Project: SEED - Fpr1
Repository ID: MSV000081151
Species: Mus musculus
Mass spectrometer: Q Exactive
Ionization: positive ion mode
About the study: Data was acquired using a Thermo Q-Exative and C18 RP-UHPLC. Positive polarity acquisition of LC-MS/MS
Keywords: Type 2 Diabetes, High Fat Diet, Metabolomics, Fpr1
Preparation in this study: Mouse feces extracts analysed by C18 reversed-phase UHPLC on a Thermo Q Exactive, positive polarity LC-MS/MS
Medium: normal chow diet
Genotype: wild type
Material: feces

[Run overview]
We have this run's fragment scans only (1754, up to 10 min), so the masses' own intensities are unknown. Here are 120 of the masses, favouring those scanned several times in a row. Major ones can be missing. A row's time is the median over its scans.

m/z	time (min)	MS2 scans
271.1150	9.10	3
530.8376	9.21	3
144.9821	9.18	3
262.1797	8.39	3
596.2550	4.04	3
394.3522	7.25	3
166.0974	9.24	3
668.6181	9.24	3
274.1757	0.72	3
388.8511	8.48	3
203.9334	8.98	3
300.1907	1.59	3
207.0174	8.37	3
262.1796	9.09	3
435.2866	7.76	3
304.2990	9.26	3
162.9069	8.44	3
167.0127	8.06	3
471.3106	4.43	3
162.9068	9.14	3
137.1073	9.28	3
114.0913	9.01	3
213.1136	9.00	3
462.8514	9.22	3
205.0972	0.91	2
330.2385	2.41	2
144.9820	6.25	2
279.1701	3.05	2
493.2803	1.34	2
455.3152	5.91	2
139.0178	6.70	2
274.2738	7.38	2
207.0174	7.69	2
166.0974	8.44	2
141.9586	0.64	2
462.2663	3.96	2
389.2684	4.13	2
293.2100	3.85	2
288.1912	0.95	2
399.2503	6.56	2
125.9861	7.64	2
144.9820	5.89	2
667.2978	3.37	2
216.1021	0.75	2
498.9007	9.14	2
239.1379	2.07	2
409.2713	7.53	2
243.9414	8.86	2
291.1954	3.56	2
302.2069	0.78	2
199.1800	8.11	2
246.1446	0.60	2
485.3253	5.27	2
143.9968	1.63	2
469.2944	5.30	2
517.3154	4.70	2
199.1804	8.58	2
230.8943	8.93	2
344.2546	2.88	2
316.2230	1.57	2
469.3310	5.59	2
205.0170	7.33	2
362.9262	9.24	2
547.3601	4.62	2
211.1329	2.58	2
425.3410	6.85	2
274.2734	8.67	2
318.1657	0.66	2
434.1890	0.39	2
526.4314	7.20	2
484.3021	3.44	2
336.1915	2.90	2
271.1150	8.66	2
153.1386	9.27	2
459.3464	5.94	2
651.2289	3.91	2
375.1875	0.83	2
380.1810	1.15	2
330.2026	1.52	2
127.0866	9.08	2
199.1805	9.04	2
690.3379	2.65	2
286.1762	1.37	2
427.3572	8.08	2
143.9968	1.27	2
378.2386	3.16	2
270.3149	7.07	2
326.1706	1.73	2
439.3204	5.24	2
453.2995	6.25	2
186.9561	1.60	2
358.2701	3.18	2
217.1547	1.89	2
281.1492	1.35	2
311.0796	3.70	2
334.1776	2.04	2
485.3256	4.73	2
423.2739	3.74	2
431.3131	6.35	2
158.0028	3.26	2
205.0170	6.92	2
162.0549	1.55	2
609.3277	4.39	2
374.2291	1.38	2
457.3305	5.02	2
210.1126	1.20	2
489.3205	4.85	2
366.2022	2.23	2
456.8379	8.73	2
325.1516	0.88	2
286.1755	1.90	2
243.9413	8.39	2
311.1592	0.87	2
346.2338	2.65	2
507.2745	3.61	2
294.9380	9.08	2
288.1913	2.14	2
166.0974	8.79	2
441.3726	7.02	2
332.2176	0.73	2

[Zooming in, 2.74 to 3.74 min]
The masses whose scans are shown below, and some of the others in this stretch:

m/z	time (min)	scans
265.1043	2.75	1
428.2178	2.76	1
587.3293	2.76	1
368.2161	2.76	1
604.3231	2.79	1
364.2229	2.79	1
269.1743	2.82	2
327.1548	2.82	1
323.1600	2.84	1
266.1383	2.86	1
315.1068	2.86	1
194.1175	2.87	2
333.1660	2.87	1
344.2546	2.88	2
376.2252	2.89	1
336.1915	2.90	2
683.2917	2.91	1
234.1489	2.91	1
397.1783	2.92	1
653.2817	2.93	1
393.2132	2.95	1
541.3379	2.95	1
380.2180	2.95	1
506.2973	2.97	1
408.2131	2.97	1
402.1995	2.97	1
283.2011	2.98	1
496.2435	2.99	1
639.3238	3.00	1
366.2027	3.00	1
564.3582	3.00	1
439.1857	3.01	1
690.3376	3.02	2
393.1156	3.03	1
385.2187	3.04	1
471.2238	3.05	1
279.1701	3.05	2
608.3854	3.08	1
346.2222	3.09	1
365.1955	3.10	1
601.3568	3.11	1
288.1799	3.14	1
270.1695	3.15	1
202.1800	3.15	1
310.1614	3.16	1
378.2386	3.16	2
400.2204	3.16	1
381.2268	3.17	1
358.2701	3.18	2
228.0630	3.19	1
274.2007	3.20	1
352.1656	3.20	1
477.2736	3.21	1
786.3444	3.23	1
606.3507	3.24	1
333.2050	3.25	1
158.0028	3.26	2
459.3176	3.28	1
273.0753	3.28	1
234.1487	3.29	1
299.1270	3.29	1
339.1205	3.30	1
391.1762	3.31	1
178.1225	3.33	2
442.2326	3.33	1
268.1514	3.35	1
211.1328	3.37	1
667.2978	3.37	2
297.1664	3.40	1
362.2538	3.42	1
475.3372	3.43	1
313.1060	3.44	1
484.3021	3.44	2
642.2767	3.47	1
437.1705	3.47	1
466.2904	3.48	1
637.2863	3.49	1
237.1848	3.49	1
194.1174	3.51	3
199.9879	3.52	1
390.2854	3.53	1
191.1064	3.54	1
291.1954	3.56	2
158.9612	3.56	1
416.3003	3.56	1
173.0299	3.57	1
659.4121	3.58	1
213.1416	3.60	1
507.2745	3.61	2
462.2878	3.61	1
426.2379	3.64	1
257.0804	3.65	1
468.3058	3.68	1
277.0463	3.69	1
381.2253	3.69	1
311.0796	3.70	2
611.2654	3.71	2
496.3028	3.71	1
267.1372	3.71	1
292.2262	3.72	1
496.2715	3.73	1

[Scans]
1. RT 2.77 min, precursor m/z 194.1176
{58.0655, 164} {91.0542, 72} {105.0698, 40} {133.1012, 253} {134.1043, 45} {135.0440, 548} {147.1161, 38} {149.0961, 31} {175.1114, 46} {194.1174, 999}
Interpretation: Ion formula C11H16NO2+; adduct and structure open. Confidence 1.00.
Peak formulas, by exact mass:
m/z 58.0655 C3H8N+
m/z 91.0542 C7H7+
m/z 105.0698 C8H9+ loss of C3H7NO2
m/z 133.1012 C10H13+ loss of CH3NO2
m/z 135.0440 C8H7O2+ loss of C3H9N
m/z 149.0961 C10H13O+ loss of CH3NO
m/z 194.1174 precursor

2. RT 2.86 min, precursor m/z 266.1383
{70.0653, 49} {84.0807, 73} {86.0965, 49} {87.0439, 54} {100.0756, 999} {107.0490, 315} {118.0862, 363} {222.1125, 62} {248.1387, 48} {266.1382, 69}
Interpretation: Ion formula C14H20NO4+; adduct and structure open. Confidence 1.00.
Peak formulas, by exact mass:
m/z 70.0653 C4H8N+
m/z 84.0807 C5H10N+
m/z 86.0965 C5H12N+
m/z 87.0439 C4H7O2+
m/z 100.0756 C5H10NO+
m/z 107.0490 C7H7O+
m/z 118.0862 C5H12NO2+
m/z 222.1125 C12H16NO3+ loss of C2H4O
m/z 266.1382 precursor

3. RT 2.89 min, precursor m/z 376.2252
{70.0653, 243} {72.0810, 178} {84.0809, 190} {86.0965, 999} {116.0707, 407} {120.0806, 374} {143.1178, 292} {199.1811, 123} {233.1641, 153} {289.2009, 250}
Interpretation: Likely formula C17H33N3O4S ([M+H]+, ion C17H34N3O4S+). A better scan would help confirm this. Confidence 0.89.
Peak formulas, by exact mass:
m/z 70.0653 C4H8N+
m/z 72.0810 C4H10N+
m/z 84.0809 C5H10N+
m/z 86.0965 C5H12N+
m/z 116.0707 C5H10NO2+
m/z 120.0806 C8H10N+
m/z 143.1178 C7H15N2O+
m/z 199.1811 C11H23N2O+
m/z 233.1641 C14H21N2O+

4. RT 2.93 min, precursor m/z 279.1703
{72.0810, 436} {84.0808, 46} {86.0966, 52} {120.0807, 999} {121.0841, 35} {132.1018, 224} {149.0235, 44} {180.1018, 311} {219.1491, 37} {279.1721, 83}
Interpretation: Likely formula C15H22N2O3 ([M+H]+, ion C15H23N2O3+). Confidence 0.85.
Peak formulas, by exact mass:
m/z 72.0810 C4H10N+
m/z 84.0808 C5H10N+
m/z 86.0966 C5H12N+
m/z 120.0807 C8H10N+
m/z 132.1018 C6H14NO2+
m/z 149.0235 C8H5O3+
m/z 180.1018 C10H14NO2+ loss of C5H9NO
m/z 279.1721 precursor

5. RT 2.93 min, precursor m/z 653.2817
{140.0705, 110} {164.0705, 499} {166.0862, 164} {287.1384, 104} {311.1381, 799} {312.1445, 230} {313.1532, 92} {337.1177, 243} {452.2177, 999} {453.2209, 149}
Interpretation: Ion C36H40F3N2O6+; neutral C36H39F3N2O6, RDBE 17; structure open.
Peak formulas, by exact mass:
m/z 140.0705 C7H10NO2+
m/z 164.0705 C9H10NO2+
m/z 166.0862 C9H12NO2+
m/z 287.1384 C16H19N2O3+
m/z 311.1381 C18H19N2O3+
m/z 312.1445 C15H22NO6+
m/z 313.1532 C16H20F3N2O+
m/z 337.1177 C19H17N2O4+

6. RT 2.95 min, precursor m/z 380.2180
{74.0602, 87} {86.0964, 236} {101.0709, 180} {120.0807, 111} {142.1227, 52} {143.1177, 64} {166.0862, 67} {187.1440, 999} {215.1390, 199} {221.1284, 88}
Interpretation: Likely formula C19H29N3O5 ([M+H]+, ion C19H30N3O5+). Confidence 1.00.
Candidates for C19H29N3O5 [M+H]+, with the chance of each:
Thr-Ile-Phe, CCC(C)C(NC(=O)C(N)C(C)O)C(=O)NC(Cc1ccccc1)C(=O)O (0.44)
Thr-Leu-Phe, CC(C)CC(NC(=O)C(N)C(C)O)C(=O)NC(Cc1ccccc1)C(=O)O (0.07)
not listed (0.49)
Peak formulas, by exact mass:
m/z 74.0602 C3H8NO+
m/z 86.0964 C5H12N+
m/z 101.0709 C4H9N2O+
m/z 120.0807 C8H10N+
m/z 142.1227 C8H16NO+
m/z 143.1177 C7H15N2O+
m/z 166.0862 C9H12NO2+
m/z 187.1440 C9H19N2O2+
m/z 215.1390 C10H19N2O3+
m/z 221.1284 C12H17N2O2+

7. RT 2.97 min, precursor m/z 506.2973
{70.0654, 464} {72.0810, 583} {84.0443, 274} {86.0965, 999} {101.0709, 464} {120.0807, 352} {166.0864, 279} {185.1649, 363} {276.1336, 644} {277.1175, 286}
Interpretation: Likely formula C25H39N5O6 ([M+H]+, ion C25H40N5O6+). Confidence 0.97.
Candidates for C25H39N5O6 [M+H]+, with the chance of each:
CCC(C)C(N)C(=O)NC(C(=O)NC(CCC(N)=O)C(=O)NC(Cc1ccccc1)C(=O)O)C(C)C (in silico) (0.20)
not listed (0.80)
Peak formulas, by exact mass:
m/z 70.0654 C4H8N+
m/z 72.0810 C4H10N+
m/z 84.0443 C4H6NO+
m/z 86.0965 C5H12N+
m/z 101.0709 C4H9N2O+
m/z 120.0807 C8H10N+
m/z 166.0864 C9H12NO2+
m/z 185.1649 C10H21N2O+
m/z 276.1336 C14H18N3O3+
m/z 277.1175 C14H17N2O4+

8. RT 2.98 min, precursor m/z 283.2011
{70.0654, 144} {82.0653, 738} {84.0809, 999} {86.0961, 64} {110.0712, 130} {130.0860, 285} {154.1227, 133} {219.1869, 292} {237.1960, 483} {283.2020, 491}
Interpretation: Ion formula C15H27N2O3+; adduct and structure open. Confidence 0.96.
Peak formulas, by exact mass:
m/z 70.0654 C4H8N+
m/z 82.0653 C5H8N+
m/z 84.0809 C5H10N+
m/z 86.0961 C5H12N+
m/z 130.0860 C6H12NO2+
m/z 154.1227 C9H16NO+
m/z 237.1960 C14H25N2O+ loss of CH2O2
m/z 283.2020 precursor

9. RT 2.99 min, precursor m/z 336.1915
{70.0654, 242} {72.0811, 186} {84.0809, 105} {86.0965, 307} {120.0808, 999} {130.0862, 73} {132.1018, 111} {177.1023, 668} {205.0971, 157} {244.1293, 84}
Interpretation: Likely formula C17H25N3O4 ([M+H]+, ion C17H26N3O4+). Confidence 0.95.
Candidates for C17H25N3O4 [M+H]+, with the chance of each:
Gly-Phe-Leu, CC(C)CC(NC(=O)C(Cc1ccccc1)NC(=O)CN)C(=O)O (0.20)
Gly-Phe-Ile, CCC(C)C(NC(=O)C(Cc1ccccc1)NC(=O)CN)C(=O)O (0.06)
Phe-Gly-Leu, CC(C)CC(NC(=O)CNC(=O)C(N)Cc1ccccc1)C(=O)O (0.03)
not listed (0.71)
Peak formulas, by exact mass:
m/z 70.0654 C4H8N+
m/z 72.0811 C4H10N+
m/z 84.0809 C5H10N+
m/z 86.0965 C5H12N+
m/z 120.0808 C8H10N+
m/z 130.0862 C6H12NO2+
m/z 132.1018 C6H14NO2+
m/z 177.1023 C10H13N2O+
m/z 205.0971 C11H13N2O2+
m/z 244.1293 C10H18N3O4+ loss of C7H8

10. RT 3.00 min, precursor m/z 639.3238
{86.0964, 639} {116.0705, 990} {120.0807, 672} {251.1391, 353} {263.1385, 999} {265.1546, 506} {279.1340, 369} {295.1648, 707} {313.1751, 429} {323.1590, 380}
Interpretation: Likely formula C30H46N4O11 ([M+H]+, ion C30H47N4O11+). Confidence 0.96. Likely class: Carboxylic acids and derivatives.
Candidates for C30H46N4O11 [M+H]+, with the chance of each:
CC(C)CC(NC(=O)C(NCC(=O)C(O)C(O)C(O)CO)C(C)O)C(=O)NC(Cc1ccccc1)C(=O)N1CCCC1C(=O)O (in silico) (0.18)
not listed (0.82)
Peak formulas, by exact mass:
m/z 86.0964 C5H12N+
m/z 116.0705 C5H10NO2+
m/z 120.0807 C8H10N+
m/z 251.1391 C13H19N2O3+
m/z 263.1385 C14H19N2O3+
m/z 265.1546 C14H21N2O3+
m/z 279.1340 C14H19N2O4+
m/z 295.1648 C15H23N2O4+
m/z 313.1751 C15H25N2O5+
m/z 323.1590 C16H23N2O5+

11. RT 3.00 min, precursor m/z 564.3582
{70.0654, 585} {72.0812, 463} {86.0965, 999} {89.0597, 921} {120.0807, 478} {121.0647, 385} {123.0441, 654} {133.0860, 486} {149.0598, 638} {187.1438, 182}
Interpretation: Ion formula C24H54NO13+; adduct and structure open. Confidence 1.00.
Peak formulas, by exact mass:
m/z 89.0597 C4H9O2+
m/z 121.0647 C8H9O+
m/z 123.0441 C7H7O2+
m/z 133.0860 C6H13O3+
m/z 149.0598 C9H9O2+

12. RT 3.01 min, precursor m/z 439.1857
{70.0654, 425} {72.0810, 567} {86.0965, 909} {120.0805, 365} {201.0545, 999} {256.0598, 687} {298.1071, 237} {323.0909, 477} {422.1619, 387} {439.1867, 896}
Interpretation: Tentative composition C24H27N2O6+. Confidence 0.88.
Peak formulas, by exact mass:
m/z 70.0654 C4H8N+
m/z 72.0810 C4H10N+
m/z 86.0965 C5H12N+
m/z 120.0805 C8H10N+
m/z 201.0545 C12H9O3+
m/z 256.0598 C14H10NO4+
m/z 298.1071 C17H16NO4+
m/z 323.0909 C19H15O5+
m/z 439.1867 precursor

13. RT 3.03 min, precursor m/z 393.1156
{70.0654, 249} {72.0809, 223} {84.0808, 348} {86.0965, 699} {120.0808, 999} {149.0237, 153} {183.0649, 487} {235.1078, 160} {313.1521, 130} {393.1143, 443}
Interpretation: Fragments with one fitting formula: 120.0808 C8H10N+, 86.0965 C5H12N+, 84.0808 C5H10N+, 72.0809 C4H10N+, 70.0654 C4H8N+. Often a marker: 120.0808 (phenylalanine immonium), 86.0965 (leucine or isoleucine immonium), 84.0808 (lysine or pipecolate immonium); isomers are possible.

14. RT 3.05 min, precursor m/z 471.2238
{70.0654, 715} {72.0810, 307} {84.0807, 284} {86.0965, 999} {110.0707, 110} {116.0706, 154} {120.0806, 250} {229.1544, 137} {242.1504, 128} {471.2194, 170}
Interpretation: Fragments with one fitting formula: 120.0806 C8H10N+, 116.0706 C5H10NO2+, 110.0707 C5H8N3+, 86.0965 C5H12N+, 84.0807 C5H10N+, 72.0810 C4H10N+, 70.0654 C4H8N+. Often a marker: 120.0806 (phenylalanine immonium), 86.0965 (leucine or isoleucine immonium), 84.0807 (lysine or pipecolate immonium); isomers are possible. Ranked ion formulas (unconfirmed): C24H31N4O6+ 0.08.

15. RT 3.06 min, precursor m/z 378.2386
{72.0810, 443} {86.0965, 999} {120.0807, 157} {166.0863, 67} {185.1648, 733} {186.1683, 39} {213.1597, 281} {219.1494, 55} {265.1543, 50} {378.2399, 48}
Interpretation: Likely formula C20H31N3O4 ([M+H]+, ion C20H32N3O4+). Confidence 1.00.
Candidates for C20H31N3O4 [M+H]+, with the chance of each:
Ile-Val-Phe, CCC(C)C(N)C(=O)NC(C(=O)NC(Cc1ccccc1)C(=O)O)C(C)C (0.44)
Leu-Val-Phe, CC(C)CC(N)C(=O)NC(C(=O)NC(Cc1ccccc1)C(=O)O)C(C)C (0.04)
Val-Ile-Phe, CCC(C)C(NC(=O)C(N)C(C)C)C(=O)NC(Cc1ccccc1)C(=O)O (0.03)
not listed (0.49)
Peak formulas, by exact mass:
m/z 72.0810 C4H10N+
m/z 86.0965 C5H12N+
m/z 120.0807 C8H10N+
m/z 166.0863 C9H12NO2+
m/z 185.1648 C10H21N2O+
m/z 213.1597 C11H21N2O2+
m/z 219.1494 C13H19N2O+
m/z 265.1543 C14H21N2O3+
m/z 378.2399 precursor

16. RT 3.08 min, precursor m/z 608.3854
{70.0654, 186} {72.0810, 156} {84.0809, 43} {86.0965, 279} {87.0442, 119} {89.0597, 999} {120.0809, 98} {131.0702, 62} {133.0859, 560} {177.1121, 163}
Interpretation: Ion formula C26H58NO14+; adduct and structure open. Confidence 1.00.
Peak formulas, by exact mass:
m/z 87.0442 C4H7O2+
m/z 89.0597 C4H9O2+
m/z 131.0702 C6H11O3+
m/z 133.0859 C6H13O3+
m/z 177.1121 C8H17O4+

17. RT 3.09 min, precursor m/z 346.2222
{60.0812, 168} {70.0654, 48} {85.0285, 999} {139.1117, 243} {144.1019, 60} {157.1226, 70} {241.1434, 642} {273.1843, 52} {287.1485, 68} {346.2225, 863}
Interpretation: Lipid: CAR 10:1;O2 (C17H31NO6, [M+H]+).
Peak formulas, by exact mass:
m/z 60.0812 C3H10N+
m/z 70.0654 C4H8N+
m/z 85.0285 C4H5O2+
m/z 139.1117 C9H15O+
m/z 144.1019 C7H14NO2+
m/z 157.1226 C9H17O2+
m/z 241.1434 C13H21O4+
m/z 287.1485 C14H23O6+ loss of C3H9N
m/z 346.2225 precursor

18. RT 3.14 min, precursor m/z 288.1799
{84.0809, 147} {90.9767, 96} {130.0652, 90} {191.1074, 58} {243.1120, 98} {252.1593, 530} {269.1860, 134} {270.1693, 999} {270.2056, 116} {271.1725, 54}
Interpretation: Likely formula C14H25NO5 ([M+H]+, ion C14H26NO5+). Confidence 0.91.
Candidates for C14H25NO5 [M+H]+, with the chance of each:
O=C(O)CCCCCCCC(=O)CCC(=O)NCCO (0.11)
not listed (0.89)
Peak formulas, by exact mass:
m/z 84.0809 C5H10N+
m/z 130.0652 C9H8N+
m/z 191.1074 C12H15O2+
m/z 252.1593 C14H22NO3+ loss of 2 H2O
m/z 270.1693 C14H24NO4+ loss of H2O

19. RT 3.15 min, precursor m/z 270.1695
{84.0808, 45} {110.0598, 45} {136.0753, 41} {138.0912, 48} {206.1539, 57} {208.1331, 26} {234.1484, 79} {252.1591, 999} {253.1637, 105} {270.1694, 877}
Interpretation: Elutes with scan 18, and the two masses fit one molecule, C14H25NO5, as [M+H]+ there and [M+H-H2O]+ here. The ion is then C14H24NO4+.
Peak formulas, by exact mass:
m/z 84.0808 C5H10N+
m/z 110.0598 C6H8NO+
m/z 136.0753 C8H10NO+
m/z 138.0912 C8H12NO+
m/z 206.1539 C13H20NO+ loss of CH2O2 + H2O
m/z 234.1484 C14H20NO2+ loss of 2 H2O
m/z 252.1591 C14H22NO3+ loss of H2O
m/z 270.1694 precursor

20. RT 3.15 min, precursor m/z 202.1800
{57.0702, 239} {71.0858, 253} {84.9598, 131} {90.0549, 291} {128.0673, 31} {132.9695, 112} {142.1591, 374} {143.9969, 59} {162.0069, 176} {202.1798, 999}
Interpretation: Likely formula C11H23NO2 ([M+H]+, ion C11H24NO2+). Confidence 0.94.
Peak formulas, by exact mass:
m/z 57.0702 C4H9+
m/z 71.0858 C5H11+
m/z 90.0549 C3H8NO2+
m/z 142.1591 C9H20N+ loss of C2H4O2
m/z 202.1798 precursor

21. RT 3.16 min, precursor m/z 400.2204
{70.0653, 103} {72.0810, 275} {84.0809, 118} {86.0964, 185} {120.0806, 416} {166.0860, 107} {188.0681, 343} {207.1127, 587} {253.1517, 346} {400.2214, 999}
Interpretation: Appears at about the same time as scan 15, and together they fit one molecule, C20H31N3O4, as [M+H]+ there and [M+Na]+ here. Tentatively Ile-Val-Phe, CCC(C)C(N)C(=O)NC(C(=O)NC(Cc1ccccc1)C(=O)O)C(C)C or a related isomer (C20H31N3O4, [M+Na]+). Confidence 0.51.
Peak formulas, by exact mass:
m/z 70.0653 C4H8N+
m/z 72.0810 C4H10N+
m/z 84.0809 C5H10N+
m/z 86.0964 C5H12N+
m/z 120.0806 C8H10N+
m/z 166.0860 C9H12NO2+
m/z 188.0681 C9H11NNaO2+
m/z 207.1127 C11H15N2O2+
m/z 253.1517 C11H22N2NaO3+
m/z 400.2214 precursor

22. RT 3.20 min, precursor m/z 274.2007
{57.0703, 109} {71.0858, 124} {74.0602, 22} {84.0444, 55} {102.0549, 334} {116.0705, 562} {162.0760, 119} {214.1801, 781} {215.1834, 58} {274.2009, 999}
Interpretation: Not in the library, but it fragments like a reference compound (CCCCCCCCNC(CC(=O)O)C(=O)O) offset by +28.0313 = +C2H4. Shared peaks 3, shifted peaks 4. Ion C14H28NO4+, neutral C14H27NO4. The formula is firmer than the structure.
Peak formulas, by exact mass:
m/z 57.0703 C4H9+
m/z 71.0858 C5H11+
m/z 84.0444 C4H6NO+
m/z 102.0549 C4H8NO2+
m/z 116.0705 C5H10NO2+
m/z 162.0760 C6H12NO4+
m/z 214.1801 C12H24NO2+ loss of C2H4O2
m/z 274.2009 precursor

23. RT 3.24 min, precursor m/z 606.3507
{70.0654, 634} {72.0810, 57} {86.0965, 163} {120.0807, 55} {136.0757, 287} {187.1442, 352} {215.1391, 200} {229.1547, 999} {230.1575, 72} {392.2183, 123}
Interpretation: Likely formula C30H47N5O8 ([M+H]+, ion C30H48N5O8+). Confidence 0.98. Likely class: Polypeptides.
Peak formulas, by exact mass:
m/z 70.0654 C4H8N+
m/z 72.0810 C4H10N+
m/z 86.0965 C5H12N+
m/z 120.0807 C8H10N+
m/z 136.0757 C8H10NO+
m/z 187.1442 C9H19N2O2+
m/z 215.1391 C10H19N2O3+
m/z 229.1547 C11H21N2O3+
m/z 392.2183 C20H30N3O5+

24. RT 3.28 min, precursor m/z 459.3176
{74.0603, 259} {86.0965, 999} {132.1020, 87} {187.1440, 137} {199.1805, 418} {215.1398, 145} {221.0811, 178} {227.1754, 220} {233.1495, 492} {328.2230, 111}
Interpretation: Likely formula C22H42N4O6 ([M+H]+, ion C22H43N4O6+). Confidence 0.98.
Peak formulas, by exact mass:
m/z 74.0603 C3H8NO+
m/z 86.0965 C5H12N+
m/z 132.1020 C6H14NO2+
m/z 187.1440 C9H19N2O2+
m/z 199.1805 C11H23N2O+
m/z 215.1398 C10H19N2O3+
m/z 221.0811 C12H13O4+
m/z 227.1754 C12H23N2O2+
m/z 233.1495 C10H21N2O4+
m/z 328.2230 C16H30N3O4+

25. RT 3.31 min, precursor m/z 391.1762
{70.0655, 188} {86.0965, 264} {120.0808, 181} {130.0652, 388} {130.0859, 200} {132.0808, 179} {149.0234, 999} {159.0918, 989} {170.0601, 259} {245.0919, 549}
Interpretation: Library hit: H-trp-trp-oh; C22H22N4O3; [M+H]+; NC(Cc1c[nH]c2ccccc12)C(=O)NC(Cc1c[nH]c2ccccc12)C(=O)O.
Peak formulas, by exact mass:
m/z 70.0655 C4H8N+
m/z 86.0965 C5H12N+
m/z 120.0808 C8H10N+
m/z 130.0652 C9H8N+ indolylmethyl (quinolinium)
m/z 130.0859 C6H12NO2+
m/z 132.0808 C9H10N+ from *Cc1c[nH]c2ccccc12
m/z 149.0234 C8H5O3+
m/z 159.0918 C10H11N2+ tryptophan immonium
m/z 170.0601 C11H8NO+
m/z 245.0919 C13H13N2O3+

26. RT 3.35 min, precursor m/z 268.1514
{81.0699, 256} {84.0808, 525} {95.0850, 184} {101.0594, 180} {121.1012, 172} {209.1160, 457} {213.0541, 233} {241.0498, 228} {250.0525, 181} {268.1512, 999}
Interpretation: Likely formula C12H23NO4 ([M+Na]+, ion C12H23NNaO4+). Another ion of the same compound would help confirm this. Confidence 0.93.
Peak formulas, by exact mass:
m/z 81.0699 C6H9+
m/z 84.0808 C5H10N+
m/z 95.0850 C7H11+
m/z 101.0594 C5H9O2+
m/z 121.1012 C9H13+
m/z 268.1512 precursor

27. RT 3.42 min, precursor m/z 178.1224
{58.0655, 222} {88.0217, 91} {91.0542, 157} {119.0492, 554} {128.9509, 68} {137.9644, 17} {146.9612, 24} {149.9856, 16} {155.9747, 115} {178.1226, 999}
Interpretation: Ion formula C11H16NO+; adduct and structure open. Confidence 1.00.
Candidates for C11H16NO [M]+, with the chance of each:
trimethyl(phenacyl)azanium, C[N+](C)(C)CC(=O)c1ccccc1 (0.23)
(3-formylphenyl)methyl-trimethylazanium, C[N+](C)(C)Cc1cccc(C=O)c1 (0.18)
(2-formylphenyl)methyl-trimethylazanium, C[N+](C)(C)Cc1ccccc1C=O (0.17)
(4-formylphenyl)methyl-trimethylazanium, C[N+](C)(C)Cc1ccc(C=O)cc1 (0.04)
not listed (0.38)
Peak formulas, by exact mass:
m/z 58.0655 C3H8N+
m/z 91.0542 C7H7+ loss of C4H9NO
m/z 119.0492 C8H7O+ loss of C3H9N
m/z 178.1226 precursor

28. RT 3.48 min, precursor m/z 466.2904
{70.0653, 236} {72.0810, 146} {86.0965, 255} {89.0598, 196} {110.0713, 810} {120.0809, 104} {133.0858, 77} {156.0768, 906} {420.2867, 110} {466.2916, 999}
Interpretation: Tentative composition C24H40N3O6+. Confidence 0.53.
Peak formulas, by exact mass:
m/z 70.0653 C4H8N+
m/z 72.0810 C4H10N+
m/z 86.0965 C5H12N+
m/z 110.0713 C5H8N3+
m/z 120.0809 C8H10N+
m/z 156.0768 C6H10N3O2+
m/z 420.2867 C23H38N3O4+ loss of CH2O2
m/z 466.2916 precursor

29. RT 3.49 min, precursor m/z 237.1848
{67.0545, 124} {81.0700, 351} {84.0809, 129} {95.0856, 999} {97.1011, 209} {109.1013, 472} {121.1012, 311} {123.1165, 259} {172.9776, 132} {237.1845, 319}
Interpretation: Fragments with one fitting formula: 123.1165 C9H15+, 121.1012 C9H13+, 109.1013 C8H13+, 97.1011 C7H13+, 95.0856 C7H11+, 81.0700 C6H9+, 67.0545 C5H7+.

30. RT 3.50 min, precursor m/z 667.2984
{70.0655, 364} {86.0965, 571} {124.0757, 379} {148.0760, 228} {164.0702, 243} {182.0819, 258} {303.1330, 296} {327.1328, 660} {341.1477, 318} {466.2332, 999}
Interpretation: Tentative composition C34H43N4O10+. A better scan would help confirm this. Confidence 0.66.
Candidates for C34H42N4O10 [M+H]+, with the chance of each:
Cc1c(C=O)[nH]c(Cc2[nH]c3c(c2C)C(=O)C(C(=O)O)C3c2[nH]c(CC3NC(=O)C(C(O)CO)C3C)c(C)c2CCC(=O)O)c1CCO (in silico) (0.07)
COC(=O)C1C(=O)C2=C(C)C(CC3NC(=O)C(C)=C3CCO)=NC2C1c1[nH]c(CC2NC(=O)C(C(O)CO)=C2C)c(C)c1CCC(=O)O (0.03)
not listed (0.90)
Peak formulas, by exact mass:
m/z 70.0655 C4H8N+
m/z 86.0965 C5H12N+
m/z 124.0757 C7H10NO+
m/z 148.0760 C9H10NO+
m/z 164.0702 C9H10NO2+
m/z 182.0819 C9H12NO3+
m/z 303.1330 C16H19N2O4+
m/z 327.1328 C18H19N2O4+
m/z 341.1477 C16H23NO7+•
m/z 466.2332 C26H32N3O5+

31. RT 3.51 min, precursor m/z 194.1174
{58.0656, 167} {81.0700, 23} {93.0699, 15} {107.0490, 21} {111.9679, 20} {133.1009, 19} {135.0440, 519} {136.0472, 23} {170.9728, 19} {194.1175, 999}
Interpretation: Tentatively (4-carboxyphenyl)methyl-trimethylazanium, C[N+](C)(C)Cc1ccc(C(=O)O)cc1 or a related isomer (C11H16NO2, [M]+). Confidence 0.52.
Candidates for C11H16NO2 [M]+, with the chance of each:
(4-carboxyphenyl)methyl-trimethylazanium, C[N+](C)(C)Cc1ccc(C(=O)O)cc1 (0.34)
(3-carboxyphenyl)methyl-trimethylazanium, C[N+](C)(C)Cc1cccc(C(=O)O)c1 (0.06)
not listed (0.60)
Peak formulas, by exact mass:
m/z 58.0656 C3H8N+
m/z 81.0700 C6H9+
m/z 107.0490 C7H7O+ loss of C4H9NO
m/z 135.0440 C8H7O2+ loss of C3H9N
m/z 194.1175 precursor

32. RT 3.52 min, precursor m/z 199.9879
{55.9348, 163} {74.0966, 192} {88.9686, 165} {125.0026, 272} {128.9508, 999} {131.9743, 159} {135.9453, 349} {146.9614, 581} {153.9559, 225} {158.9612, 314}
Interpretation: Likely inorganic or metal-containing ion. Confidence 0.80.

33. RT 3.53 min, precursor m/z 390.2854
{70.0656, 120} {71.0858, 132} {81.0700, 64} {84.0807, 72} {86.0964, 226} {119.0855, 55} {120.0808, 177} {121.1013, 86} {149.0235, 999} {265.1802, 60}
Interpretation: Fragments with one fitting formula: 121.1013 C9H13+, 120.0808 C8H10N+, 119.0855 C9H11+, 86.0964 C5H12N+, 84.0807 C5H10N+, 81.0700 C6H9+, 71.0858 C5H11+, 70.0656 C4H8N+. Often a marker: 120.0808 (phenylalanine immonium), 86.0964 (leucine or isoleucine immonium); isomers are possible.

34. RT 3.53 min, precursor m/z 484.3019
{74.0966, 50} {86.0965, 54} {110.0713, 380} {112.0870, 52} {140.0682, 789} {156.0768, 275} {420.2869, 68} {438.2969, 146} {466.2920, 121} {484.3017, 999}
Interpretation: Likely formula C24H41N3O7 ([M+H]+, ion C24H42N3O7+). A better scan would help confirm this. Confidence 0.71.
Peak formulas, by exact mass:
m/z 74.0966 C4H12N+
m/z 86.0965 C5H12N+
m/z 110.0713 C5H8N3+
m/z 112.0870 C5H10N3+
m/z 156.0768 C6H10N3O2+
m/z 420.2869 C23H38N3O4+ loss of CH2O2 + H2O
m/z 438.2969 C23H40N3O5+ loss of CH2O2
m/z 466.2920 C24H40N3O6+ loss of H2O
m/z 484.3017 precursor

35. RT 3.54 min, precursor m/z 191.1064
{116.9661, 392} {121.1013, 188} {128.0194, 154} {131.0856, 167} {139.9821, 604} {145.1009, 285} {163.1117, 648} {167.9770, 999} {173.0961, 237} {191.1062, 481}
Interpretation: Tentative composition C12H15O2+. Some main peaks are unassigned, so the spectrum may be mixed.

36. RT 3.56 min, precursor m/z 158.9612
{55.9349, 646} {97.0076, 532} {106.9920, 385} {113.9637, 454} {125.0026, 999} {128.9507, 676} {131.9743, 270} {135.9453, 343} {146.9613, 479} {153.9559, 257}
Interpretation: Likely inorganic or metal-containing ion. Confidence 0.80.

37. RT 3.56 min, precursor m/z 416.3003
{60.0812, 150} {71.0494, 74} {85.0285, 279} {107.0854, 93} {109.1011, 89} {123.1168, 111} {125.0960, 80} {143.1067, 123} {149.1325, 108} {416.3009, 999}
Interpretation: Lipid: CAR 15:1;O2 (C22H41NO6, [M+H]+).
Peak formulas, by exact mass:
m/z 60.0812 C3H10N+
m/z 71.0494 C4H7O+
m/z 85.0285 C4H5O2+
m/z 107.0854 C8H11+
m/z 109.1011 C8H13+
m/z 123.1168 C9H15+
m/z 125.0960 C8H13O+
m/z 143.1067 C8H15O2+
m/z 149.1325 C11H17+
m/z 416.3009 precursor

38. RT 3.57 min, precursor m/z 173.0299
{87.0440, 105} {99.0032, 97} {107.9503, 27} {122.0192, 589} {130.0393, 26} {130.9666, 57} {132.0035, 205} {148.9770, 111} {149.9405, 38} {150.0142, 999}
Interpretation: Likely inorganic or metal-containing ion. A better scan would help confirm this. Confidence 0.78.

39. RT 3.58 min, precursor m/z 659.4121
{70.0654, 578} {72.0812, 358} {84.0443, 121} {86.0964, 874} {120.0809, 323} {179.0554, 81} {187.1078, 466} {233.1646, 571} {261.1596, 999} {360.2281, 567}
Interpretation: Likely formula C34H54N6O7 ([M+H]+, ion C34H55N6O7+). Confidence 0.96.
Peak formulas, by exact mass:
m/z 70.0654 C4H8N+
m/z 72.0812 C4H10N+
m/z 84.0443 C4H6NO+
m/z 86.0964 C5H12N+
m/z 120.0809 C8H10N+
m/z 187.1078 C8H15N2O3+
m/z 233.1646 C14H21N2O+
m/z 261.1596 C15H21N2O2+
m/z 360.2281 C20H30N3O3+

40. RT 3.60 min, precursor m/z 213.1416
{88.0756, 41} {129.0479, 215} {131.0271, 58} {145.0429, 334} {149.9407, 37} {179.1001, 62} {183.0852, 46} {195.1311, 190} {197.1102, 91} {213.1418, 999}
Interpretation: Precursor loses H2O to 195.1311.

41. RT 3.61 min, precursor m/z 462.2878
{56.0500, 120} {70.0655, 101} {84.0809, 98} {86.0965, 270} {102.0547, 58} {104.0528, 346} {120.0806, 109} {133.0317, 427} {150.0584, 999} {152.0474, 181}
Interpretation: Tentative composition C23H44NO6S+. A better scan would help confirm this. Confidence 0.70.
Peak formulas, by exact mass:
m/z 56.0500 C3H6N+
m/z 70.0655 C4H8N+
m/z 84.0809 C5H10N+
m/z 86.0965 C5H12N+
m/z 102.0547 C4H8NO2+
m/z 104.0528 C4H10NS+
m/z 120.0806 C8H10N+
m/z 133.0317 C5H9O2S+
m/z 150.0584 C5H12NO2S+
m/z 152.0474 C8H8O3+•

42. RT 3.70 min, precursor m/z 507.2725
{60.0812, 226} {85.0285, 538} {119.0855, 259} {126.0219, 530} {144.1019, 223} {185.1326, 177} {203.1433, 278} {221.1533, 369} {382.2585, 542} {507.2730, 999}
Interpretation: Likely formula C23H42N2O8S ([M+H]+, ion C23H43N2O8S+). Confidence 0.76.
Candidates for C23H42N2O8S [M+H]+, with the chance of each:
C[N+](C)(C)CC(CC(=O)[O-])OC(=O)CCCCCCCC=CCCCC(=O)NCCS(=O)(=O)O (in silico) (0.11)
not listed (0.89)
Peak formulas, by exact mass:
m/z 60.0812 C3H10N+
m/z 85.0285 C4H5O2+
m/z 119.0855 C9H11+
m/z 126.0219 C2H8NO3S+
m/z 144.1019 C7H14NO2+
m/z 185.1326 C14H17+
m/z 203.1433 C14H19O+
m/z 221.1533 C14H21O2+
m/z 382.2585 C21H36NO5+
m/z 507.2730 precursor

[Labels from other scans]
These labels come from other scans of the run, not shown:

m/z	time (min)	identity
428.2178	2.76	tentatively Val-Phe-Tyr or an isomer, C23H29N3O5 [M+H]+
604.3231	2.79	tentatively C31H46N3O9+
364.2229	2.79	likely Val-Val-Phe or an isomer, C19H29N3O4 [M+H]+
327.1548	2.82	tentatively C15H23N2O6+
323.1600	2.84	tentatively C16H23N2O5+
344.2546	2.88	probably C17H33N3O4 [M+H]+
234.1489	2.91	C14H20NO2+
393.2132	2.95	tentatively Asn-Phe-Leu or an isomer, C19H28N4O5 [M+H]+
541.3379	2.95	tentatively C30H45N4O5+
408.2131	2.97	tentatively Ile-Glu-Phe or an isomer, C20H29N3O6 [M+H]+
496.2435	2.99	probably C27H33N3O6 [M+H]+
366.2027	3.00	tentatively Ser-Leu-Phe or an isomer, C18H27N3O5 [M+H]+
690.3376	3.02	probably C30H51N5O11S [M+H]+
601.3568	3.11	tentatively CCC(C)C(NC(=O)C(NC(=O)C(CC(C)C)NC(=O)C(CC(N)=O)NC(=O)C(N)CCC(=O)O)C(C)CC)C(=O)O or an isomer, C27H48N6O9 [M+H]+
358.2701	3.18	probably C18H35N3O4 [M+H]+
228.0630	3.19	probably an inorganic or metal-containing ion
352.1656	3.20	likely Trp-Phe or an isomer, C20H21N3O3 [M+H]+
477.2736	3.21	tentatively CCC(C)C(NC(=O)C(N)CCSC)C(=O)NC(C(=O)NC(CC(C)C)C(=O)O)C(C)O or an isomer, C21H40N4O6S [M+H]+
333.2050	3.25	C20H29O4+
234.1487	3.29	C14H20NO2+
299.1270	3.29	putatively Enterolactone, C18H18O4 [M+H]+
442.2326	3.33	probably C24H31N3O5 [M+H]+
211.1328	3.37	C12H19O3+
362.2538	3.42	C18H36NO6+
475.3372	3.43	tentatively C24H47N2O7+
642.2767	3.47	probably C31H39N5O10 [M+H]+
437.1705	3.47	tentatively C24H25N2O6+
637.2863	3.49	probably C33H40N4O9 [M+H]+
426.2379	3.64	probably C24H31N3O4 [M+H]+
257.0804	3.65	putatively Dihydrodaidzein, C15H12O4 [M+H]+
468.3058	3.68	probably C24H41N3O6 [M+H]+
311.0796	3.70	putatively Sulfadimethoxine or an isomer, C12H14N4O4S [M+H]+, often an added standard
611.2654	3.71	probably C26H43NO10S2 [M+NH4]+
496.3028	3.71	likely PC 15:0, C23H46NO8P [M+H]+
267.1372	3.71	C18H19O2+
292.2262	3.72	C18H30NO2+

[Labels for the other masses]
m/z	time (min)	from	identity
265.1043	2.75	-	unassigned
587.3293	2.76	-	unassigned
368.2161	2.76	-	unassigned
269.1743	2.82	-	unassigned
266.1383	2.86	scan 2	C14H20NO4+
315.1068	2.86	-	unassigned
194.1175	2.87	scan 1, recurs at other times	C11H16NO2+ (perhaps background, or a peak's tail)
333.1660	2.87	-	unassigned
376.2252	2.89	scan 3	probably C17H33N3O4S [M+H]+
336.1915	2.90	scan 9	probably C17H25N3O4 [M+H]+
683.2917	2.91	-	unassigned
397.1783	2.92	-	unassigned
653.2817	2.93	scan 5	C36H40F3N2O6+
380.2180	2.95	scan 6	probably C19H29N3O5 [M+H]+
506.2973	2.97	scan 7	probably C25H39N5O6 [M+H]+
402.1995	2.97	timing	probably [M+Na]+ of the molecule that gives 380.2180 (C19H29N3O5)
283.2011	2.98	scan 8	C15H27N2O3+
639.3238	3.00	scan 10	probably C30H46N4O11 [M+H]+
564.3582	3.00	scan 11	C24H54NO13+
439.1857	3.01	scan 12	tentatively C24H27N2O6+
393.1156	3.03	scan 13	unassigned
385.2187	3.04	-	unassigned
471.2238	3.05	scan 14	unassigned
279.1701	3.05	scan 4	probably C15H22N2O3 [M+H]+
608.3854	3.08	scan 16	C26H58NO14+
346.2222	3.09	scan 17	CAR 10:1;O2, C17H31NO6 [M+H]+
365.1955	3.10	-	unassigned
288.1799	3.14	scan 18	probably C14H25NO5 [M+H]+
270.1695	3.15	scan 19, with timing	probably [M+H-H2O]+ of the molecule that gives 288.1799 (C14H25NO5)
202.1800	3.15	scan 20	probably C11H23NO2 [M+H]+
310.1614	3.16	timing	probably [M+Na]+ of the molecule that gives 288.1799 (C14H25NO5)
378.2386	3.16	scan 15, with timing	probably [M+H]+ of the molecule that gives 400.2204 (tentatively Ile-Val-Phe or an isomer)
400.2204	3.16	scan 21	tentatively Ile-Val-Phe or an isomer, C20H31N3O4 [M+Na]+
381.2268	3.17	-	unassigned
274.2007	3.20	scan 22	C14H28NO4+
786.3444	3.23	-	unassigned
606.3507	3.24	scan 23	probably C30H47N5O8 [M+H]+
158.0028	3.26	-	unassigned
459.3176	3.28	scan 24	probably C22H42N4O6 [M+H]+
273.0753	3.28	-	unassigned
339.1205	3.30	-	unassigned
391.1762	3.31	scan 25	putatively H-trp-trp-oh, C22H22N4O3 [M+H]+
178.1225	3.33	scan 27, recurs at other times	C11H16NO+ (perhaps background, or a peak's tail)
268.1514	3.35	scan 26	probably C12H23NO4 [M+Na]+
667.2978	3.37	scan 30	tentatively C34H43N4O10+
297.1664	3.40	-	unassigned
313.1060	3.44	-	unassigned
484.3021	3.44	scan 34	probably C24H41N3O7 [M+H]+
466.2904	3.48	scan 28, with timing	probably [M+H-H2O]+ of the molecule that gives 484.3021 (C24H41N3O7)
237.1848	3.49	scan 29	unassigned
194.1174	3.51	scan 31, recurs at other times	tentatively (4-carboxyphenyl)methyl-trimethylazanium or an isomer, C11H16NO2 [M]+, usually a lab contaminant (perhaps background, or a peak's tail)
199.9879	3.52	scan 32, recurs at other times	probably an inorganic or metal-containing ion (perhaps background, or a peak's tail)
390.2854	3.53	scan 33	unassigned
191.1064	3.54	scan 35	tentatively C12H15O2+ (the spectrum may be mixed)
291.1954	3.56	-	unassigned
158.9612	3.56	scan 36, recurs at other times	probably an inorganic or metal-containing ion (perhaps background, or a peak's tail)
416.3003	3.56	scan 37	CAR 15:1;O2, C22H41NO6 [M+H]+
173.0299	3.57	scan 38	probably an inorganic or metal-containing ion
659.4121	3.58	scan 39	probably C34H54N6O7 [M+H]+
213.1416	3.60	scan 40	unassigned
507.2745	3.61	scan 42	probably C23H42N2O8S [M+H]+
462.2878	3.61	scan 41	tentatively C23H44NO6S+
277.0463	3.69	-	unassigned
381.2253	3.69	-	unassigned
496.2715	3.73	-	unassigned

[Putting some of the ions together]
- At 2.95 min, 2 masses probably come from one molecule, C19H29N3O5: 380.2180 [M+H]+ and 402.1995 [M+Na]+.
- At 3.14 min, 3 masses probably come from one molecule, C14H25NO5: 288.1799 [M+H]+, 310.1614 [M+Na]+ and 270.1695 [M+H-H2O]+.
- At 3.16 min, 2 masses probably come from one molecule, tentatively Ile-Val-Phe or an isomer (C20H31N3O4): 400.2204 [M+Na]+ and 378.2386 [M+H]+.
- At 3.44 min, 2 masses probably come from one molecule, C24H41N3O7: 484.3021 [M+H]+ and 466.2904 [M+H-H2O]+.